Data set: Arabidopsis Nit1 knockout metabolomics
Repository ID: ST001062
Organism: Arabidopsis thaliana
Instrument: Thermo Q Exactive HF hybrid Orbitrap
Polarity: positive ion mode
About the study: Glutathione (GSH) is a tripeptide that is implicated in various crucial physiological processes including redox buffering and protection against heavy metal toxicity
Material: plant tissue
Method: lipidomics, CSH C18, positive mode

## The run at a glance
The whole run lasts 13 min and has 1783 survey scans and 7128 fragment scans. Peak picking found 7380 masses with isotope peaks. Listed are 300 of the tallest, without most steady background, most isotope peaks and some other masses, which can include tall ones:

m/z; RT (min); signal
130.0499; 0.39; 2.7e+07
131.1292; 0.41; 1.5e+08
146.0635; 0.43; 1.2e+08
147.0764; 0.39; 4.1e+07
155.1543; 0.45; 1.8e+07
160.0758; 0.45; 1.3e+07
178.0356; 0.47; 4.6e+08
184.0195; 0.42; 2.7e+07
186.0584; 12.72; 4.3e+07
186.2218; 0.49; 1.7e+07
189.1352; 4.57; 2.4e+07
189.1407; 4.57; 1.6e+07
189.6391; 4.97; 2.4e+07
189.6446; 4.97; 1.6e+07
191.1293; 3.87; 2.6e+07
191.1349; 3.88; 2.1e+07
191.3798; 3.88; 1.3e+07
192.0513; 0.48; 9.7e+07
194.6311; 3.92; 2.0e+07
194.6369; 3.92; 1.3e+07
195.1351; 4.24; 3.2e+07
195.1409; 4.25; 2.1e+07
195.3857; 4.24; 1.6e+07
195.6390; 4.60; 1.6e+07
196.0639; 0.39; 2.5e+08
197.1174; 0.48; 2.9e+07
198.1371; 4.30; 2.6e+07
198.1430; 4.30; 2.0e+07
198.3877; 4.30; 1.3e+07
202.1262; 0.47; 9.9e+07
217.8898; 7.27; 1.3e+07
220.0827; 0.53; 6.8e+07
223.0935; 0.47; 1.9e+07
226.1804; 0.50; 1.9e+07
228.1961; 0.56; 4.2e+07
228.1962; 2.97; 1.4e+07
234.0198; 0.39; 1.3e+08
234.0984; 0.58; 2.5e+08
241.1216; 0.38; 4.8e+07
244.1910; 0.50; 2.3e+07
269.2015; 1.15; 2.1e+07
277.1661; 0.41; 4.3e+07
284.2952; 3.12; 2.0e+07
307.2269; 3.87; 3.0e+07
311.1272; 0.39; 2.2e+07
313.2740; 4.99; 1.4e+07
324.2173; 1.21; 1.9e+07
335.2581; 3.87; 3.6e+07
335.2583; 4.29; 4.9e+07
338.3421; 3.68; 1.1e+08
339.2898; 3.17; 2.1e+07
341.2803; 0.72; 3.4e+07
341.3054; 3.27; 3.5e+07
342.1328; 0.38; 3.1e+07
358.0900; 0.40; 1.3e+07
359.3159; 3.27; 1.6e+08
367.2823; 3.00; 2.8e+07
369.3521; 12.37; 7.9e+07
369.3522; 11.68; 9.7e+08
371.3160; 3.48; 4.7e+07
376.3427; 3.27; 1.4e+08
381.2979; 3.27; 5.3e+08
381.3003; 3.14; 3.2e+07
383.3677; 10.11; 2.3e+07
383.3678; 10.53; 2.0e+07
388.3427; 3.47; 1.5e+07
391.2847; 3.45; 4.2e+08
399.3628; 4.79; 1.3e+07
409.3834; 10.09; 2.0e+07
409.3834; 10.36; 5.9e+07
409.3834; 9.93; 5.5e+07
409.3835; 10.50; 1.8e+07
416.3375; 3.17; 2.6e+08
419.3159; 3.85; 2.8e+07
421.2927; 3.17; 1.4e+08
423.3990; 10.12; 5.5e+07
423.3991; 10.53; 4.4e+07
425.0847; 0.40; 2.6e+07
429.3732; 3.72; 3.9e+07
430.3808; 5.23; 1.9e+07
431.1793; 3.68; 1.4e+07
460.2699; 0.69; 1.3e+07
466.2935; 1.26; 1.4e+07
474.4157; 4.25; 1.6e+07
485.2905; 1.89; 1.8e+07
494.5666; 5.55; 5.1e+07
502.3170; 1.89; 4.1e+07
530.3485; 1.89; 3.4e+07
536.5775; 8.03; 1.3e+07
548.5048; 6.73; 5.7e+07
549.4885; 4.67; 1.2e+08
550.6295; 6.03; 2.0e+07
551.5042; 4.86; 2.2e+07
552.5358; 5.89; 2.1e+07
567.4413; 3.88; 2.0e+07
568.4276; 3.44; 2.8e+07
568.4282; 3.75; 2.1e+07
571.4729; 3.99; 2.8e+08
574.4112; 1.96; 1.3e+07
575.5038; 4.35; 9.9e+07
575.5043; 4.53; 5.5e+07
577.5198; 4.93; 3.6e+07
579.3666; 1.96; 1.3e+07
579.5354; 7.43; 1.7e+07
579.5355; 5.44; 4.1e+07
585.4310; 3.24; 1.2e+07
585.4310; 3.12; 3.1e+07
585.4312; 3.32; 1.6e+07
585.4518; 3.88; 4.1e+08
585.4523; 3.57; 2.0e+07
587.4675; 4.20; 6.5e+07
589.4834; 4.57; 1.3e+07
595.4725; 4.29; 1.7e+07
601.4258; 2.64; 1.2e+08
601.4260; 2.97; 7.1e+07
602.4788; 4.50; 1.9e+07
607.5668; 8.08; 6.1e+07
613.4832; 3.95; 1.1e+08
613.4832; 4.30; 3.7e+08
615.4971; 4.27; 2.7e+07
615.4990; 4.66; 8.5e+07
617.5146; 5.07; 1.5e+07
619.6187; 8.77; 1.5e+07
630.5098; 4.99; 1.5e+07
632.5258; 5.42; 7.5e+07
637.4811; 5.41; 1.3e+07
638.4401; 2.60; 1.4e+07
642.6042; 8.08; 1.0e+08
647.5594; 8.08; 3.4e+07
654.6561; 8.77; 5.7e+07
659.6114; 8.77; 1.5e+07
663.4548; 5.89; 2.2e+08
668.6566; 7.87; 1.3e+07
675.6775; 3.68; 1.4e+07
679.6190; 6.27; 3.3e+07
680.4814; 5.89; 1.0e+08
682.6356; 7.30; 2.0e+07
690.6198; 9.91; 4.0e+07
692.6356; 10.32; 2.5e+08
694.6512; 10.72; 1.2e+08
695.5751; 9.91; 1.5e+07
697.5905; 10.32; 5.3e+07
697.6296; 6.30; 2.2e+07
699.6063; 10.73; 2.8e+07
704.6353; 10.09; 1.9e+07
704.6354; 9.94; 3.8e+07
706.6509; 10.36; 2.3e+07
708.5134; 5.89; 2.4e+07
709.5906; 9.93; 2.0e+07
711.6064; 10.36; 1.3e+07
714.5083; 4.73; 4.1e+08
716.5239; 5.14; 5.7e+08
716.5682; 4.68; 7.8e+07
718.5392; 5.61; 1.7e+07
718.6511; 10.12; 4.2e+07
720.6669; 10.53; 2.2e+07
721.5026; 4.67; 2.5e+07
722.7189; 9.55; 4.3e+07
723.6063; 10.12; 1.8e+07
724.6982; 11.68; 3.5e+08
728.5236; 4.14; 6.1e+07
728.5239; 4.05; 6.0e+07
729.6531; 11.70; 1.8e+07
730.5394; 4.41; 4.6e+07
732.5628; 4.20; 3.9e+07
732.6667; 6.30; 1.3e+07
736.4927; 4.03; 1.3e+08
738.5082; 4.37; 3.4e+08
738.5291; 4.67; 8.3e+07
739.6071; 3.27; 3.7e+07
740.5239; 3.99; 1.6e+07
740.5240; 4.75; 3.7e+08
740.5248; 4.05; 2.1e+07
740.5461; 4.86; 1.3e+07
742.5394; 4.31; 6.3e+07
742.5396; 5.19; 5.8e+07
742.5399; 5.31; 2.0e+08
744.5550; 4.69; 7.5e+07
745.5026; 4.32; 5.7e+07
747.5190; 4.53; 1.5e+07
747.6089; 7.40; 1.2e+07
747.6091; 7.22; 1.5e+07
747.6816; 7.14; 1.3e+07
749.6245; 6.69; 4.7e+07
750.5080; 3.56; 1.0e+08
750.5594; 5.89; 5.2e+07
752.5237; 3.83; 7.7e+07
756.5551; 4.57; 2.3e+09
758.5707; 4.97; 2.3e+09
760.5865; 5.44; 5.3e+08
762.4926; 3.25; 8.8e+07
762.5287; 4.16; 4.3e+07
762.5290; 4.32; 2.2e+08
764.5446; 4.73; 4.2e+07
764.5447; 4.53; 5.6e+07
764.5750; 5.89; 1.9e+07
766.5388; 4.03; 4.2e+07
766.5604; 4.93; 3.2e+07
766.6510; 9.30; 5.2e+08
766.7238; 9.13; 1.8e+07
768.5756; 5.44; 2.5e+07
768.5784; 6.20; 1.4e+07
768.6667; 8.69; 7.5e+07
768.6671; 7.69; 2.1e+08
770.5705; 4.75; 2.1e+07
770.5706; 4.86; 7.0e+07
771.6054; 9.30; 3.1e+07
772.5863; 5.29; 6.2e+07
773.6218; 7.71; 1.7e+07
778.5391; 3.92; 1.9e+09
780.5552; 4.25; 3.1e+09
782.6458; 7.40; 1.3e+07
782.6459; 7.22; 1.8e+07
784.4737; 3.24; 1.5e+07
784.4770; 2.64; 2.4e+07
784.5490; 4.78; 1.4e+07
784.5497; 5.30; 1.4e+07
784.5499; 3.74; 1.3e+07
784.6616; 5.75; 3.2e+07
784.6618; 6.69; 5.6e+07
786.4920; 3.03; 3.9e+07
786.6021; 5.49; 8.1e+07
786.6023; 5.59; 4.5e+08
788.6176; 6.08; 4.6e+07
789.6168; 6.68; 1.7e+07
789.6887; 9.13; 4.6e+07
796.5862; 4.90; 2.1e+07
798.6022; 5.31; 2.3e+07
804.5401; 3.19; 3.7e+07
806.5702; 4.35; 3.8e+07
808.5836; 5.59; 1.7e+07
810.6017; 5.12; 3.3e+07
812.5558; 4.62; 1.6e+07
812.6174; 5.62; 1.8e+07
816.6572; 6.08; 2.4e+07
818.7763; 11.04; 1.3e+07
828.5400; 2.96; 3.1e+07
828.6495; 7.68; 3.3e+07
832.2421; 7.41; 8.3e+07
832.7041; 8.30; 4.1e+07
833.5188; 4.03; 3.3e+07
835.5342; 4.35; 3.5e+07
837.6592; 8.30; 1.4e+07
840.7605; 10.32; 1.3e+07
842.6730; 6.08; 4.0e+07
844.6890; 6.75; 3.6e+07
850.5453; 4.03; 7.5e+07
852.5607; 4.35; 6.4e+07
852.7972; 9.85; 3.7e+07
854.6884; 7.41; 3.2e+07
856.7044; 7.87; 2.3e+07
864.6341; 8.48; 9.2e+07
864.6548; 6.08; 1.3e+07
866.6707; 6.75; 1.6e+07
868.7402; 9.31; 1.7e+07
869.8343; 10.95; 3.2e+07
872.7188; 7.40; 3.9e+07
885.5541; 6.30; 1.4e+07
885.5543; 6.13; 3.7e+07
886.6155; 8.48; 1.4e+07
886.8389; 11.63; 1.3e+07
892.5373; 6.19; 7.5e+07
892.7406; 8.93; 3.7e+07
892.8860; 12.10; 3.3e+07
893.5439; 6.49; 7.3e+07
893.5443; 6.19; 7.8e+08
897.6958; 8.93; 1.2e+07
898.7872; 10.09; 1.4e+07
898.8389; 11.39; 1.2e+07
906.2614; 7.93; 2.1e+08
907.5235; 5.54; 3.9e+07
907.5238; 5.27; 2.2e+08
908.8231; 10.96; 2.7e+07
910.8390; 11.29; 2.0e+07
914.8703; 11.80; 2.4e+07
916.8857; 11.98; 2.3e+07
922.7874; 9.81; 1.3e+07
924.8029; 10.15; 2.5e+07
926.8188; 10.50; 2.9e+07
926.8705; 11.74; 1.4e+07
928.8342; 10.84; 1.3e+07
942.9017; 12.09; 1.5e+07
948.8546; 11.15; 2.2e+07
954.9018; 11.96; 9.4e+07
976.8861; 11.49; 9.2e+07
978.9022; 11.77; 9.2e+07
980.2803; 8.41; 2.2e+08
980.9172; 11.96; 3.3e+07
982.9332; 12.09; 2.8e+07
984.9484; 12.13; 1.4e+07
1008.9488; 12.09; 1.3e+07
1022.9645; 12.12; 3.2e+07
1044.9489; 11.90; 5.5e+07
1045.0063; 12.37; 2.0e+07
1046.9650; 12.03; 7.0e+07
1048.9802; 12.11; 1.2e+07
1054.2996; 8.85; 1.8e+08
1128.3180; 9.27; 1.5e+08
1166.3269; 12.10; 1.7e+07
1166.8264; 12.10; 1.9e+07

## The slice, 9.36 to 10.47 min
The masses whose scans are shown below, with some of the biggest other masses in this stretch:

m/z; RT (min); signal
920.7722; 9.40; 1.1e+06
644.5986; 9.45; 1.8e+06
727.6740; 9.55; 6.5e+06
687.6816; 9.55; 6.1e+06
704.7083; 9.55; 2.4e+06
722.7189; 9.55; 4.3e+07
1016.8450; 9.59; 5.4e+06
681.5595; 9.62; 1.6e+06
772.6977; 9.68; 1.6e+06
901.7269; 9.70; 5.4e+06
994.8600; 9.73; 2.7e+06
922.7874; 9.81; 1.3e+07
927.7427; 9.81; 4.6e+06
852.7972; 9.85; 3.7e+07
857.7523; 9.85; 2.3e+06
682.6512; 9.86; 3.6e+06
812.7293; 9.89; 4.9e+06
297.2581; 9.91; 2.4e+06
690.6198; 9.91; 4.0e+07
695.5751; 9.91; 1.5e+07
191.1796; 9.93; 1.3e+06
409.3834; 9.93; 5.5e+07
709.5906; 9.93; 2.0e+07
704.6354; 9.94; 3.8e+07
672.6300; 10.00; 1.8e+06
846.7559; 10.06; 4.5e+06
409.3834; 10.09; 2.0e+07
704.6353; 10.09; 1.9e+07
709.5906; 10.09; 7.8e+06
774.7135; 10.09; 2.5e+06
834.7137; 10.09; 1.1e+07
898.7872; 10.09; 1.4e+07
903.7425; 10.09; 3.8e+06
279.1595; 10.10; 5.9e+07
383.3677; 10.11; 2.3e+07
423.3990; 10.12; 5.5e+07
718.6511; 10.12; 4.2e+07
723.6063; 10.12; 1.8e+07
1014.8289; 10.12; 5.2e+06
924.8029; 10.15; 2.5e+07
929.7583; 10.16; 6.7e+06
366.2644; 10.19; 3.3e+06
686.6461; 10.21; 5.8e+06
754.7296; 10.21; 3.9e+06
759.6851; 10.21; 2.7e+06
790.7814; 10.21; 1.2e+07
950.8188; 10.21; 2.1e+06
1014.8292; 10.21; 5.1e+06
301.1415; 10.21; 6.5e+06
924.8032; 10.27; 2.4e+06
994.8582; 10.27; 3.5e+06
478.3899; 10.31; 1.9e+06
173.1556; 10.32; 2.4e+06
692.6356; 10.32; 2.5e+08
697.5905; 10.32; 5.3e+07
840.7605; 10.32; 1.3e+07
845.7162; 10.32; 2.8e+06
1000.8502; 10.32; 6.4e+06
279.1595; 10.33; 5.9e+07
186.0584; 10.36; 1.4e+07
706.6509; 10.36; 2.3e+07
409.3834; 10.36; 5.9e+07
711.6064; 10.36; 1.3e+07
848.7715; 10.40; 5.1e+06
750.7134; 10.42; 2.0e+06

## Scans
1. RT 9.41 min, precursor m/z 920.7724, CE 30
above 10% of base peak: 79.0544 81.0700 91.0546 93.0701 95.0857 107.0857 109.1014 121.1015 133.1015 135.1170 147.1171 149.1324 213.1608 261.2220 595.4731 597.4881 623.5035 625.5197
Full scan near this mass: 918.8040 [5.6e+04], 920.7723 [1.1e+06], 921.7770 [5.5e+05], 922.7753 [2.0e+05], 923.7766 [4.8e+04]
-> Level 3: TG 56:8 | C59H98O6 | [M+NH4]+.
Annotated peaks:
- m/z 625.5197 C41H69O4+
- m/z 623.5035 C41H67O4+
- m/z 597.4881 C39H65O4+
- m/z 595.4731 C39H63O4+
- m/z 261.2220 C18H29O+
- m/z 149.1324 C11H17+
- m/z 147.1171 C11H15+
- m/z 133.1015 C10H13+
- m/z 109.1014 C8H13+
- m/z 107.0857 C8H11+
- m/z 95.0857 C7H11+
- m/z 93.0701 C7H9+
- m/z 91.0546 C7H7+
- m/z 81.0700 C6H9+
- m/z 79.0544 C6H7+

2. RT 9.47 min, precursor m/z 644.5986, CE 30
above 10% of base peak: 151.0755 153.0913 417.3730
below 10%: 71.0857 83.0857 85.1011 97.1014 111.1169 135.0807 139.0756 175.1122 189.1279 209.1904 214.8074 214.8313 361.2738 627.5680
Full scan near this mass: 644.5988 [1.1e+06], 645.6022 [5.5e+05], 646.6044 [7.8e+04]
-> Ion formula C42H78NO3+; adduct and structure open. Confidence 1.00.
Annotated peaks:
- m/z 417.3730 C28H49O2+
- m/z 153.0913 C9H13O2+
- m/z 151.0755 C9H11O2+
- m/z 135.0807 C9H11O+
- m/z 97.1014 C7H13+

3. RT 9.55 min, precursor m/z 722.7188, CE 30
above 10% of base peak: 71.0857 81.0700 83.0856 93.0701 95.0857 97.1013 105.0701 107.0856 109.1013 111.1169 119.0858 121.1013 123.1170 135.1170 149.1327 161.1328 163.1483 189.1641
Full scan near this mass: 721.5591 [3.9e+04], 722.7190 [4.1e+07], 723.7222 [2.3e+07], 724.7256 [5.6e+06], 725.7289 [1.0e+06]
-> Ion C50H92NO+; neutral C50H88O, RDBE 7; structure open.
Annotated peaks:
- m/z 189.1641 C14H21+
- m/z 163.1483 C12H19+
- m/z 161.1328 C12H17+
- m/z 149.1327 C11H17+
- m/z 119.0858 C9H11+
- m/z 111.1169 C8H15+
- m/z 109.1013 C8H13+
- m/z 107.0856 C8H11+
- m/z 105.0701 C8H9+
- m/z 97.1013 C7H13+
- m/z 95.0857 C7H11+
- m/z 93.0701 C7H9+
- m/z 83.0856 C6H11+
- m/z 81.0700 C6H9+
- m/z 71.0857 C5H11+

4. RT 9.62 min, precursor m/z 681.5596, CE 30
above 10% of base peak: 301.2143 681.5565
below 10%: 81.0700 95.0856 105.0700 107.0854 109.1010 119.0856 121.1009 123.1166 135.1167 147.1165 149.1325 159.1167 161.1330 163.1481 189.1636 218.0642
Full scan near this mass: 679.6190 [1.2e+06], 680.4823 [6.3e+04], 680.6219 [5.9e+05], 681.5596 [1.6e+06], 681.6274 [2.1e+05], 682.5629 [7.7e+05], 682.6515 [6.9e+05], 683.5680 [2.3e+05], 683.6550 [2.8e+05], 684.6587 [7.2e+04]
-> Likely formula C46H74O2 ([M+Na]+, ion C46H74NaO2+). Confidence 0.92. Class: Steroids and steroid derivatives. Another ion of the same compound would help confirm this.
Annotated peaks:
- m/z 681.5565 precursor
- m/z 301.2143 C18H30NaO2+
- m/z 189.1636 C14H21+
- m/z 163.1481 C12H19+
- m/z 161.1330 C12H17+
- m/z 159.1167 C12H15+
- m/z 149.1325 C11H17+
- m/z 147.1165 C11H15+
- m/z 119.0856 C9H11+
- m/z 109.1010 C8H13+
- m/z 107.0854 C8H11+
- m/z 105.0700 C8H9+
- m/z 95.0856 C7H11+
- m/z 81.0700 C6H9+

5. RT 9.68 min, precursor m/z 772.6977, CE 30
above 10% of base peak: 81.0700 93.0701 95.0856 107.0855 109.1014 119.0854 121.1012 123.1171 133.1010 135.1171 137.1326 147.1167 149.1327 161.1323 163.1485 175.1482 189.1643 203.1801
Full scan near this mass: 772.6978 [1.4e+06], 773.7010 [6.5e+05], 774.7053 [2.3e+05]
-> Likely formula C53H86O2 ([M+NH4]+, ion C53H90NO2+). Confidence 0.92.
Annotated peaks:
- m/z 203.1801 C15H23+
- m/z 189.1643 C14H21+
- m/z 175.1482 C13H19+
- m/z 163.1485 C12H19+
- m/z 161.1323 C12H17+
- m/z 149.1327 C11H17+
- m/z 147.1167 C11H15+
- m/z 137.1326 C10H17+
- m/z 133.1010 C10H13+
- m/z 119.0854 C9H11+
- m/z 109.1014 C8H13+
- m/z 107.0855 C8H11+
- m/z 95.0856 C7H11+
- m/z 93.0701 C7H9+
- m/z 81.0700 C6H9+

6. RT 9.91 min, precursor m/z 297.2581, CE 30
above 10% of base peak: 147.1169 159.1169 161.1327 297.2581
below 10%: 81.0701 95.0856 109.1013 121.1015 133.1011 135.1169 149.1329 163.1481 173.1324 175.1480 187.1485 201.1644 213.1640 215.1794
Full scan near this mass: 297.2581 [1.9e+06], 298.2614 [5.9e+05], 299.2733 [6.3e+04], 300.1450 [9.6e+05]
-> Ion formula C22H33+; adduct and structure open. Confidence 0.92.
Annotated peaks:
- m/z 297.2581 precursor
- m/z 215.1794 C16H23+
- m/z 213.1640 C16H21+
- m/z 201.1644 C15H21+
- m/z 187.1485 C14H19+
- m/z 175.1480 C13H19+
- m/z 173.1324 C13H17+
- m/z 163.1481 C12H19+
- m/z 161.1327 C12H17+
- m/z 159.1169 C12H15+
- m/z 149.1329 C11H17+
- m/z 147.1169 C11H15+
- m/z 133.1011 C10H13+
- m/z 109.1013 C8H13+
- m/z 95.0856 C7H11+
- m/z 81.0701 C6H9+

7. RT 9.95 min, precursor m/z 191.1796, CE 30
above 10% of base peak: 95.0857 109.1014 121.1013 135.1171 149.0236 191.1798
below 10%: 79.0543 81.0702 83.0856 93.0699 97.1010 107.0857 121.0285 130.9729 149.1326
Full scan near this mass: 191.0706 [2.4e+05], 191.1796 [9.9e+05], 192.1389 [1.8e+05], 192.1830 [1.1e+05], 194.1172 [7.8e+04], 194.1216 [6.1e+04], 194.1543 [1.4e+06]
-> Ion formula C14H23+; adduct and structure open.

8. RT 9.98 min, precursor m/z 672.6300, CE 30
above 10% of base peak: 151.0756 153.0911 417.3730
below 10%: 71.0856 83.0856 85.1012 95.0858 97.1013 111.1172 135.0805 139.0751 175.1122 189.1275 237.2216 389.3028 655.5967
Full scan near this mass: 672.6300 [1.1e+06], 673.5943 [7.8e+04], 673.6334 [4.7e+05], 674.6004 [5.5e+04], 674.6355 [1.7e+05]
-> Ion formula C44H82NO3+; adduct and structure open. Confidence 1.00.
Annotated peaks:
- m/z 417.3730 C28H49O2+
- m/z 153.0911 C9H13O2+
- m/z 151.0756 C9H11O2+
- m/z 139.0751 C8H11O2+
- m/z 135.0805 C9H11O+
- m/z 111.1172 C8H15+
- m/z 97.1013 C7H13+

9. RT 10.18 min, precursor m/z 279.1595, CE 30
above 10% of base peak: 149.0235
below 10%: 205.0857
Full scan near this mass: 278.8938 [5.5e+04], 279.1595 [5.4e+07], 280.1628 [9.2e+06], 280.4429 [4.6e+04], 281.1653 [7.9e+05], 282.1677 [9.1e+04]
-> [M+H]+ of C16H22O4; a weak lead is Dibutyl phthalate, CCCCOC(=O)c1ccccc1C(=O)OCCCC or something close to it. Confidence 0.61. Class: Benzene and substituted derivatives.
Chance of each structure for C16H22O4 [M+H]+:
- Dibutyl phthalate, CCCCOC(=O)c1ccccc1C(=O)OCCCC 47%
- Diisobutyl phthalate, CC(C)COC(=O)c1ccccc1C(=O)OCC(C)C 6%
- Octyl hydrogen phthalate, CCCCCCCCOC(=O)c1ccccc1C(=O)O 5%
- something else 42%
Annotated peaks:
- m/z 149.0235 C8H5O3+

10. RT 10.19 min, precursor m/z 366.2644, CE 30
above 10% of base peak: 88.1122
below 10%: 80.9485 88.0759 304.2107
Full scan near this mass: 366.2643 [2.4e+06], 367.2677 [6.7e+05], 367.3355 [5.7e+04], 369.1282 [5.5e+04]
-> Ion formula probably C21H36NO4+. Confidence 0.74.
Annotated peaks:
- m/z 88.1122 C5H14N+

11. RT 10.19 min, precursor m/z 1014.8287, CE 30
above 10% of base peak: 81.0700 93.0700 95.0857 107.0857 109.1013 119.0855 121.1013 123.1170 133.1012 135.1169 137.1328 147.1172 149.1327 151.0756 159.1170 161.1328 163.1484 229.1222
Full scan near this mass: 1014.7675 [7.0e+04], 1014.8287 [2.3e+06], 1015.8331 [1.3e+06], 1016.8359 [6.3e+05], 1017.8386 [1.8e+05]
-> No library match. Formula: undetermined. By mass alone: 163.1484 C12H19+, 161.1328 C12H17+, 159.1170 C12H15+, 151.0756 C9H11O2+, 149.1327 C11H17+, 147.1172 C11H15+, 137.1328 C10H17+, 133.1012 C10H13+, 119.0855 C9H11+, 109.1013 C8H13+, 107.0857 C8H11+, 95.0857 C7H11+, 93.0700 C7H9+, 81.0700 C6H9+.

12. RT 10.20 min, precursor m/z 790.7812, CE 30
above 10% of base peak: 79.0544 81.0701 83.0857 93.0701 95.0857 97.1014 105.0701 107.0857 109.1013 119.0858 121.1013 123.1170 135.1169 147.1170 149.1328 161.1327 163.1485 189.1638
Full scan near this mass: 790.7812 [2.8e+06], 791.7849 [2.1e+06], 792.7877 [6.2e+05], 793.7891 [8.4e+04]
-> Ion formula probably C55H100NO+. Confidence 0.58.
Annotated peaks:
- m/z 189.1638 C14H21+
- m/z 163.1485 C12H19+
- m/z 161.1327 C12H17+
- m/z 149.1328 C11H17+
- m/z 147.1170 C11H15+
- m/z 119.0858 C9H11+
- m/z 109.1013 C8H13+
- m/z 107.0857 C8H11+
- m/z 105.0701 C8H9+
- m/z 97.1014 C7H13+
- m/z 95.0857 C7H11+
- m/z 93.0701 C7H9+
- m/z 83.0857 C6H11+
- m/z 81.0701 C6H9+
- m/z 79.0544 C6H7+

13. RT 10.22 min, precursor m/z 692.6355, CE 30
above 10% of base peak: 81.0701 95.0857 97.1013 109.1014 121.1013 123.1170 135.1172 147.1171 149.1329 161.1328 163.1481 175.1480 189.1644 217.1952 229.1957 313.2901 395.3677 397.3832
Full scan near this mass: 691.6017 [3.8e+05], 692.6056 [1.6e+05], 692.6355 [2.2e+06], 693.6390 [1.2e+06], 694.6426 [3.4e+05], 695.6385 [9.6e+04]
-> Likely formula C47H78O2 ([M+NH4]+, ion C47H82NO2+). Confidence 0.98. Class: Steroids and steroid derivatives.
Annotated peaks:
- m/z 397.3832 C29H49+
- m/z 395.3677 C29H47+
- m/z 313.2901 C23H37+
- m/z 229.1957 C17H25+
- m/z 217.1952 C16H25+
- m/z 189.1644 C14H21+
- m/z 175.1480 C13H19+
- m/z 163.1481 C12H19+
- m/z 161.1328 C12H17+
- m/z 149.1329 C11H17+
- m/z 147.1171 C11H15+
- m/z 109.1014 C8H13+
- m/z 97.1013 C7H13+
- m/z 95.0857 C7H11+
- m/z 81.0701 C6H9+

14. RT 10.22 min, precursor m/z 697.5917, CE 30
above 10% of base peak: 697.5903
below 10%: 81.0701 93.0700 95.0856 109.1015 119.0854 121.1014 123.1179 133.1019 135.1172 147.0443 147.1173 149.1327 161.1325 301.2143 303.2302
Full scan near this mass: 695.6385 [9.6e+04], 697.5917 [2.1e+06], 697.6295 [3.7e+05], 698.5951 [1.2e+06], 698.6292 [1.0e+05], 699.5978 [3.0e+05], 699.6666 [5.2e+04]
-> Elutes with scan 13, and together they fit one molecule, C47H78O2, as [M+NH4]+ there and [M+Na]+ here. Probably CE 20:3, C47H78O2, as [M+Na]+. Another ion of the same compound would help confirm this. Confidence 0.78.
Annotated peaks:
- m/z 697.5903 precursor
- m/z 303.2302 C18H32NaO2+
- m/z 301.2143 C18H30NaO2+
- m/z 161.1325 C12H17+
- m/z 149.1327 C11H17+
- m/z 147.1173 C11H15+
- m/z 147.0443 C9H7O2+
- m/z 133.1019 C10H13+
- m/z 119.0854 C9H11+
- m/z 109.1015 C8H13+
- m/z 95.0856 C7H11+
- m/z 93.0700 C7H9+
- m/z 81.0701 C6H9+

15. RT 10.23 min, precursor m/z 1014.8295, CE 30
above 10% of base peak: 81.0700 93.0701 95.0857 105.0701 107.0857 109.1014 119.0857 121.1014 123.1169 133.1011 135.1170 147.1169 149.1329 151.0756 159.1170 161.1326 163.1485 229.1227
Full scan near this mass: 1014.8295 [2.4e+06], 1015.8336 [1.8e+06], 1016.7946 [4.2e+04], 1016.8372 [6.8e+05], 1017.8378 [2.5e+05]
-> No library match. Formula: undetermined. By mass alone: 163.1485 C12H19+, 161.1326 C12H17+, 159.1170 C12H15+, 151.0756 C9H11O2+, 149.1329 C11H17+, 147.1169 C11H15+, 133.1011 C10H13+, 119.0857 C9H11+, 109.1014 C8H13+, 107.0857 C8H11+, 105.0701 C8H9+, 95.0857 C7H11+, 93.0701 C7H9+, 81.0700 C6H9+.

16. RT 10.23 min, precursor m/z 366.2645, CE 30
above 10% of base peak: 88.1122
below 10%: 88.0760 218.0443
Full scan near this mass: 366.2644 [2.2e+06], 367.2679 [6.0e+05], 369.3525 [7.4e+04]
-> Ion formula probably C21H36NO4+. Confidence 0.88.
Annotated peaks:
- m/z 88.1122 C5H14N+

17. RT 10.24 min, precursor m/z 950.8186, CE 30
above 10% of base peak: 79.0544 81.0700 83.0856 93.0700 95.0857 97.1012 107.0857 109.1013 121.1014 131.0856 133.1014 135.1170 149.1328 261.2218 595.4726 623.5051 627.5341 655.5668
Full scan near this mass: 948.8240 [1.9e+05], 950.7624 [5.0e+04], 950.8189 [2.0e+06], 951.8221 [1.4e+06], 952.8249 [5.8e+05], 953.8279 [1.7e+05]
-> Level 3: TG 58:7 | C61H104O6 | [M+NH4]+. Only the total of carbons and double bonds is known.
Annotated peaks:
- m/z 655.5668 C43H75O4+
- m/z 627.5341 C41H71O4+
- m/z 623.5051 C41H67O4+
- m/z 595.4726 C39H63O4+
- m/z 261.2218 C18H29O+
- m/z 149.1328 C11H17+
- m/z 133.1014 C10H13+
- m/z 131.0856 C10H11+
- m/z 109.1013 C8H13+
- m/z 107.0857 C8H11+
- m/z 97.1012 C7H13+
- m/z 95.0857 C7H11+
- m/z 93.0700 C7H9+
- m/z 83.0856 C6H11+
- m/z 81.0700 C6H9+
- m/z 79.0544 C6H7+

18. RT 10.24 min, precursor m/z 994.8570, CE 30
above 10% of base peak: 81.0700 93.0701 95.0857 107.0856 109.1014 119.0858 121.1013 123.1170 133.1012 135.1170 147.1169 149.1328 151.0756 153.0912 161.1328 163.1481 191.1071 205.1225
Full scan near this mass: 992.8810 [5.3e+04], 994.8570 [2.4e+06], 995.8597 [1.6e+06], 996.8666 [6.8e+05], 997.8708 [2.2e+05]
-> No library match. Formula: undetermined. By mass alone: 163.1481 C12H19+, 161.1328 C12H17+, 153.0912 C9H13O2+, 151.0756 C9H11O2+, 149.1328 C11H17+, 147.1169 C11H15+, 133.1012 C10H13+, 119.0858 C9H11+, 109.1014 C8H13+, 107.0856 C8H11+, 95.0857 C7H11+, 93.0701 C7H9+, 81.0700 C6H9+.

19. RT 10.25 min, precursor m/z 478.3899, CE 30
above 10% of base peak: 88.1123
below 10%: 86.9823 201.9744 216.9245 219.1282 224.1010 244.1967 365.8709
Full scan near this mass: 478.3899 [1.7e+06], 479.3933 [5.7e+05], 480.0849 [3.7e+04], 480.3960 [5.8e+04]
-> Ion formula probably C29H52NO4+. Confidence 0.71. Class: Steroids and steroid derivatives.
Annotated peaks:
- m/z 88.1123 C5H14N+

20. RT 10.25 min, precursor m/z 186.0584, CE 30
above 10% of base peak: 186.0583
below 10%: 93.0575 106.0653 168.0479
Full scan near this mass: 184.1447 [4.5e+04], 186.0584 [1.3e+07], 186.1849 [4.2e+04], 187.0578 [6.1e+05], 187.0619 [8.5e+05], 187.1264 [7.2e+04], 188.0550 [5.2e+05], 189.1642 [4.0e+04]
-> Ion formula probably C8H12NO2S+. This spectrum alone may not be enough to confirm it. Confidence 0.82.
Annotated peaks:
- m/z 186.0583 precursor
- m/z 168.0479 C8H10NOS+
- m/z 106.0653 C7H8N+
- m/z 93.0575 C6H7N+•

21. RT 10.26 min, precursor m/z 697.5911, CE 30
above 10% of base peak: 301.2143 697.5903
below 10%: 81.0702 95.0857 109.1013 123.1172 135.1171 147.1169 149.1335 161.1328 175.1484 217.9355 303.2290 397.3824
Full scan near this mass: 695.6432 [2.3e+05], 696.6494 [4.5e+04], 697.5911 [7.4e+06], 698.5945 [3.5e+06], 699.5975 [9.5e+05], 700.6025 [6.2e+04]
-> Appears at about the same time as scan 13, and together they fit one molecule, C47H78O2, as [M+NH4]+ there and [M+Na]+ here. That would make the ion C47H78NaO2+.
Annotated peaks:
- m/z 697.5903 precursor
- m/z 397.3824 C29H49+
- m/z 303.2290 C18H32NaO2+
- m/z 301.2143 C18H30NaO2+
- m/z 175.1484 C13H19+
- m/z 161.1328 C12H17+
- m/z 149.1335 C11H17+
- m/z 147.1169 C11H15+
- m/z 109.1013 C8H13+
- m/z 95.0857 C7H11+
- m/z 81.0702 C6H9+

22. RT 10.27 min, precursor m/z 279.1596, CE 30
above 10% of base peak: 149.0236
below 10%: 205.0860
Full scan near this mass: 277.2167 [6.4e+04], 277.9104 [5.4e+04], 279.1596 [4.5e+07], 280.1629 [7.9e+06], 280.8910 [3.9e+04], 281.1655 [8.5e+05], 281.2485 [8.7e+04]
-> [M+H]+ of C16H22O4; a weak lead is Dibutyl phthalate, CCCCOC(=O)c1ccccc1C(=O)OCCCC or something close to it. Confidence 0.61. Class: Benzene and substituted derivatives.
Chance of each structure for C16H22O4 [M+H]+:
- Dibutyl phthalate, CCCCOC(=O)c1ccccc1C(=O)OCCCC 47%
- Diisobutyl phthalate, CC(C)COC(=O)c1ccccc1C(=O)OCC(C)C 6%
- Octyl hydrogen phthalate, CCCCCCCCOC(=O)c1ccccc1C(=O)O 5%
- something else 42%
Annotated peaks:
- m/z 149.0236 C8H5O3+

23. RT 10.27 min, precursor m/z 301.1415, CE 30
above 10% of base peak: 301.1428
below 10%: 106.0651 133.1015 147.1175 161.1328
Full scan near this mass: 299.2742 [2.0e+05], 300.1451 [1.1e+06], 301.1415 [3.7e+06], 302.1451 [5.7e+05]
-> Ion formula C16H22NaO4+; adduct and structure open. A better scan would help confirm this. Confidence 0.92.
Annotated peaks:
- m/z 301.1428 precursor
- m/z 161.1328 C12H17+
- m/z 147.1175 C11H15+
- m/z 133.1015 C10H13+

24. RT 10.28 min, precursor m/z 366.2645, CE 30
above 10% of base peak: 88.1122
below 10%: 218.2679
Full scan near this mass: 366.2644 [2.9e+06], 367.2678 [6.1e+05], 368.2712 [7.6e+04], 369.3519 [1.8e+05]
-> Ion formula probably C21H36NO4+. Confidence 0.77.
Annotated peaks:
- m/z 88.1122 C5H14N+

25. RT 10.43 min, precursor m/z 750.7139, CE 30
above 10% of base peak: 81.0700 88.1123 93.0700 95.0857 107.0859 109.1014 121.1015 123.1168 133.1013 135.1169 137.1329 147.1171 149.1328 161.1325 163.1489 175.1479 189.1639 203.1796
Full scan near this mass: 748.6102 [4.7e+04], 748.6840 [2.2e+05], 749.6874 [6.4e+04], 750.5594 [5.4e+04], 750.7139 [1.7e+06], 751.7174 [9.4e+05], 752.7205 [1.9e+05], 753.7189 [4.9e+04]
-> Ion formula C51H92NO2+; adduct and structure open. Confidence 0.92. Class: Prenol lipids.
Annotated peaks:
- m/z 203.1796 C15H23+
- m/z 189.1639 C14H21+
- m/z 175.1479 C13H19+
- m/z 163.1489 C12H19+
- m/z 161.1325 C12H17+
- m/z 149.1328 C11H17+
- m/z 147.1171 C11H15+
- m/z 137.1329 C10H17+
- m/z 133.1013 C10H13+
- m/z 109.1014 C8H13+
- m/z 107.0859 C8H11+
- m/z 95.0857 C7H11+
- m/z 93.0700 C7H9+
- m/z 81.0700 C6H9+

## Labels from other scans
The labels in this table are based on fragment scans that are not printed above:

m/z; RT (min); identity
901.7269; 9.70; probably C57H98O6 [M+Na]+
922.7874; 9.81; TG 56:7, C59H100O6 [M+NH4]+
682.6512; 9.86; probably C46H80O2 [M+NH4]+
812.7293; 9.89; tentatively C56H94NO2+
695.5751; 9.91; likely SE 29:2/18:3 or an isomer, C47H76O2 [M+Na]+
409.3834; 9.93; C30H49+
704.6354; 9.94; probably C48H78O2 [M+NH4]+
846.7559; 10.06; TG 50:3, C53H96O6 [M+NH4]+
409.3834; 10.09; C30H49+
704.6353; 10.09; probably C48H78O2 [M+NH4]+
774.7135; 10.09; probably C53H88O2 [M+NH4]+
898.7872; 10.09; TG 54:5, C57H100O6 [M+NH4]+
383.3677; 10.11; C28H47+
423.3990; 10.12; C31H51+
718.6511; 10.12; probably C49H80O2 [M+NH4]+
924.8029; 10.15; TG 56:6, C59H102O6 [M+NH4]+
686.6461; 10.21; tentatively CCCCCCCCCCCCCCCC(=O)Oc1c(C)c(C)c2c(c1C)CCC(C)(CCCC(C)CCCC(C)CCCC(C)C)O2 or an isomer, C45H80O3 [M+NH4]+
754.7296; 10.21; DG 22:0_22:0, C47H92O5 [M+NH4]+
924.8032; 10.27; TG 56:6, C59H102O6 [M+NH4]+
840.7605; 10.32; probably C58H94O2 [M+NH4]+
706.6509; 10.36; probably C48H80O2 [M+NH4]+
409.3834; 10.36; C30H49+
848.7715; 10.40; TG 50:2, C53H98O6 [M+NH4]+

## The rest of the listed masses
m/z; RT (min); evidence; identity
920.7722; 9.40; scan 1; TG 56:8, C59H98O6 [M+NH4]+
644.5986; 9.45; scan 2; C42H78NO3+
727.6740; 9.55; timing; probably [M+Na]+ of the molecule that gives 722.7189 (C50H88O)
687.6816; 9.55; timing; probably [M+H-H2O]+ of the molecule that gives 722.7189 (C50H88O)
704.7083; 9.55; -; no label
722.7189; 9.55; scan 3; C50H92NO+, which with 727.6740 and 687.6816 fits [M+NH4]+ of C50H88O
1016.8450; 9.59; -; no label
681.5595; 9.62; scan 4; probably C46H74O2 [M+Na]+
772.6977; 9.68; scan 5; probably C53H86O2 [M+NH4]+
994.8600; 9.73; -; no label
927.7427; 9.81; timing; probably [M+Na]+ of the molecule that gives 922.7874 (TG 56:7)
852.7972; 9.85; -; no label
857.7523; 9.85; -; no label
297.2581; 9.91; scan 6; C22H33+
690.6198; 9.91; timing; probably [M+NH4]+ of the molecule that gives 695.5751 (likely SE 29:2/18:3 or an isomer)
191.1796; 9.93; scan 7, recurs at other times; probably C14H23+ (perhaps background, or a peak's tail)
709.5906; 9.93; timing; probably [M+Na]+ of the molecule that gives 704.6354 (C48H78O2)
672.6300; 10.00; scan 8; C44H82NO3+
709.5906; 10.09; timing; probably [M+Na]+ of the molecule that gives 704.6353 (C48H78O2)
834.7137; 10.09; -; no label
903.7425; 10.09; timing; probably [M+Na]+ of the molecule that gives 898.7872 (TG 54:5)
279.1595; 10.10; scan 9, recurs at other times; tentatively Dibutyl phthalate or an isomer, C16H22O4 [M+H]+, usually a lab contaminant (perhaps background, or a peak's tail)
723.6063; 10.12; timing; probably [M+Na]+ of the molecule that gives 718.6511 (C49H80O2)
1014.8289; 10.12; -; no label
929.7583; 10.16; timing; probably [M+Na]+ of the molecule that gives 924.8029 (TG 56:6)
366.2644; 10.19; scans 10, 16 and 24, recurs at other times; tentatively C21H36NO4+ (perhaps background, or a peak's tail)
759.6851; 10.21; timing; probably [M+Na]+ of the molecule that gives 754.7296 (DG 22:0_22:0)
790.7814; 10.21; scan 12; tentatively C55H100NO+
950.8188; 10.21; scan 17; TG 58:7, C61H104O6 [M+NH4]+
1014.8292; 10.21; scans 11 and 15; no label
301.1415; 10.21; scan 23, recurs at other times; probably C16H22NaO4+ (perhaps background, or a peak's tail)
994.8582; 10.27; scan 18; no label
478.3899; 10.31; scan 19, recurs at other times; tentatively C29H52NO4+ (perhaps background, or a peak's tail)
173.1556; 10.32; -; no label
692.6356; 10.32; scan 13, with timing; probably [M+NH4]+ of the molecule that gives 697.5905 (likely CE 20:3)
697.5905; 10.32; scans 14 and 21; likely CE 20:3, C47H78O2 [M+Na]+
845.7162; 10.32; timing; probably [M+Na]+ of the molecule that gives 840.7605 (C58H94O2)
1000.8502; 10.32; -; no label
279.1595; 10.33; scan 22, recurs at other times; tentatively Dibutyl phthalate or an isomer, C16H22O4 [M+H]+, usually a lab contaminant (perhaps background, or a peak's tail)
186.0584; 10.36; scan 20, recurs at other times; tentatively C8H12NO2S+ (perhaps background, or a peak's tail)
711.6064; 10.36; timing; probably [M+Na]+ of the molecule that gives 706.6509 (C48H80O2)
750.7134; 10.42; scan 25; C51H92NO2+

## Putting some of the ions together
- At 9.55 min, 3 masses probably come from one molecule, C50H88O: 722.7189 [M+NH4]+, 727.6740 [M+Na]+ and 687.6816 [M+H-H2O]+.
- At 9.81 min, 2 masses probably come from one molecule, TG 56:7 (C59H100O6): 922.7874 [M+NH4]+ and 927.7427 [M+Na]+.
- At 9.91 min, 2 masses probably come from one molecule, likely SE 29:2/18:3 or an isomer (C47H76O2): 695.5751 [M+Na]+ and 690.6198 [M+NH4]+.
- At 9.94 min, 2 masses probably come from one molecule, C48H78O2: 704.6354 [M+NH4]+ and 709.5906 [M+Na]+.
- At 10.09 min, 2 masses probably come from one molecule, TG 54:5 (C57H100O6): 898.7872 [M+NH4]+ and 903.7425 [M+Na]+.
- At 10.09 min, 2 masses probably come from one molecule, C48H78O2: 704.6353 [M+NH4]+ and 709.5906 [M+Na]+.
- At 10.12 min, 2 masses probably come from one molecule, C49H80O2: 718.6511 [M+NH4]+ and 723.6063 [M+Na]+.
- At 10.15 min, 2 masses probably come from one molecule, TG 56:6 (C59H102O6): 924.8029 [M+NH4]+ and 929.7583 [M+Na]+.
- At 10.21 min, 2 masses probably come from one molecule, DG 22:0_22:0 (C47H92O5): 754.7296 [M+NH4]+ and 759.6851 [M+Na]+.
- At 10.32 min, 2 masses probably come from one molecule, likely CE 20:3 (C47H78O2): 697.5905 [M+Na]+ and 692.6356 [M+NH4]+.
- At 10.32 min, 2 masses probably come from one molecule, C58H94O2: 840.7605 [M+NH4]+ and 845.7162 [M+Na]+.
- At 10.36 min, 2 masses probably come from one molecule, C48H80O2: 706.6509 [M+NH4]+ and 711.6064 [M+Na]+.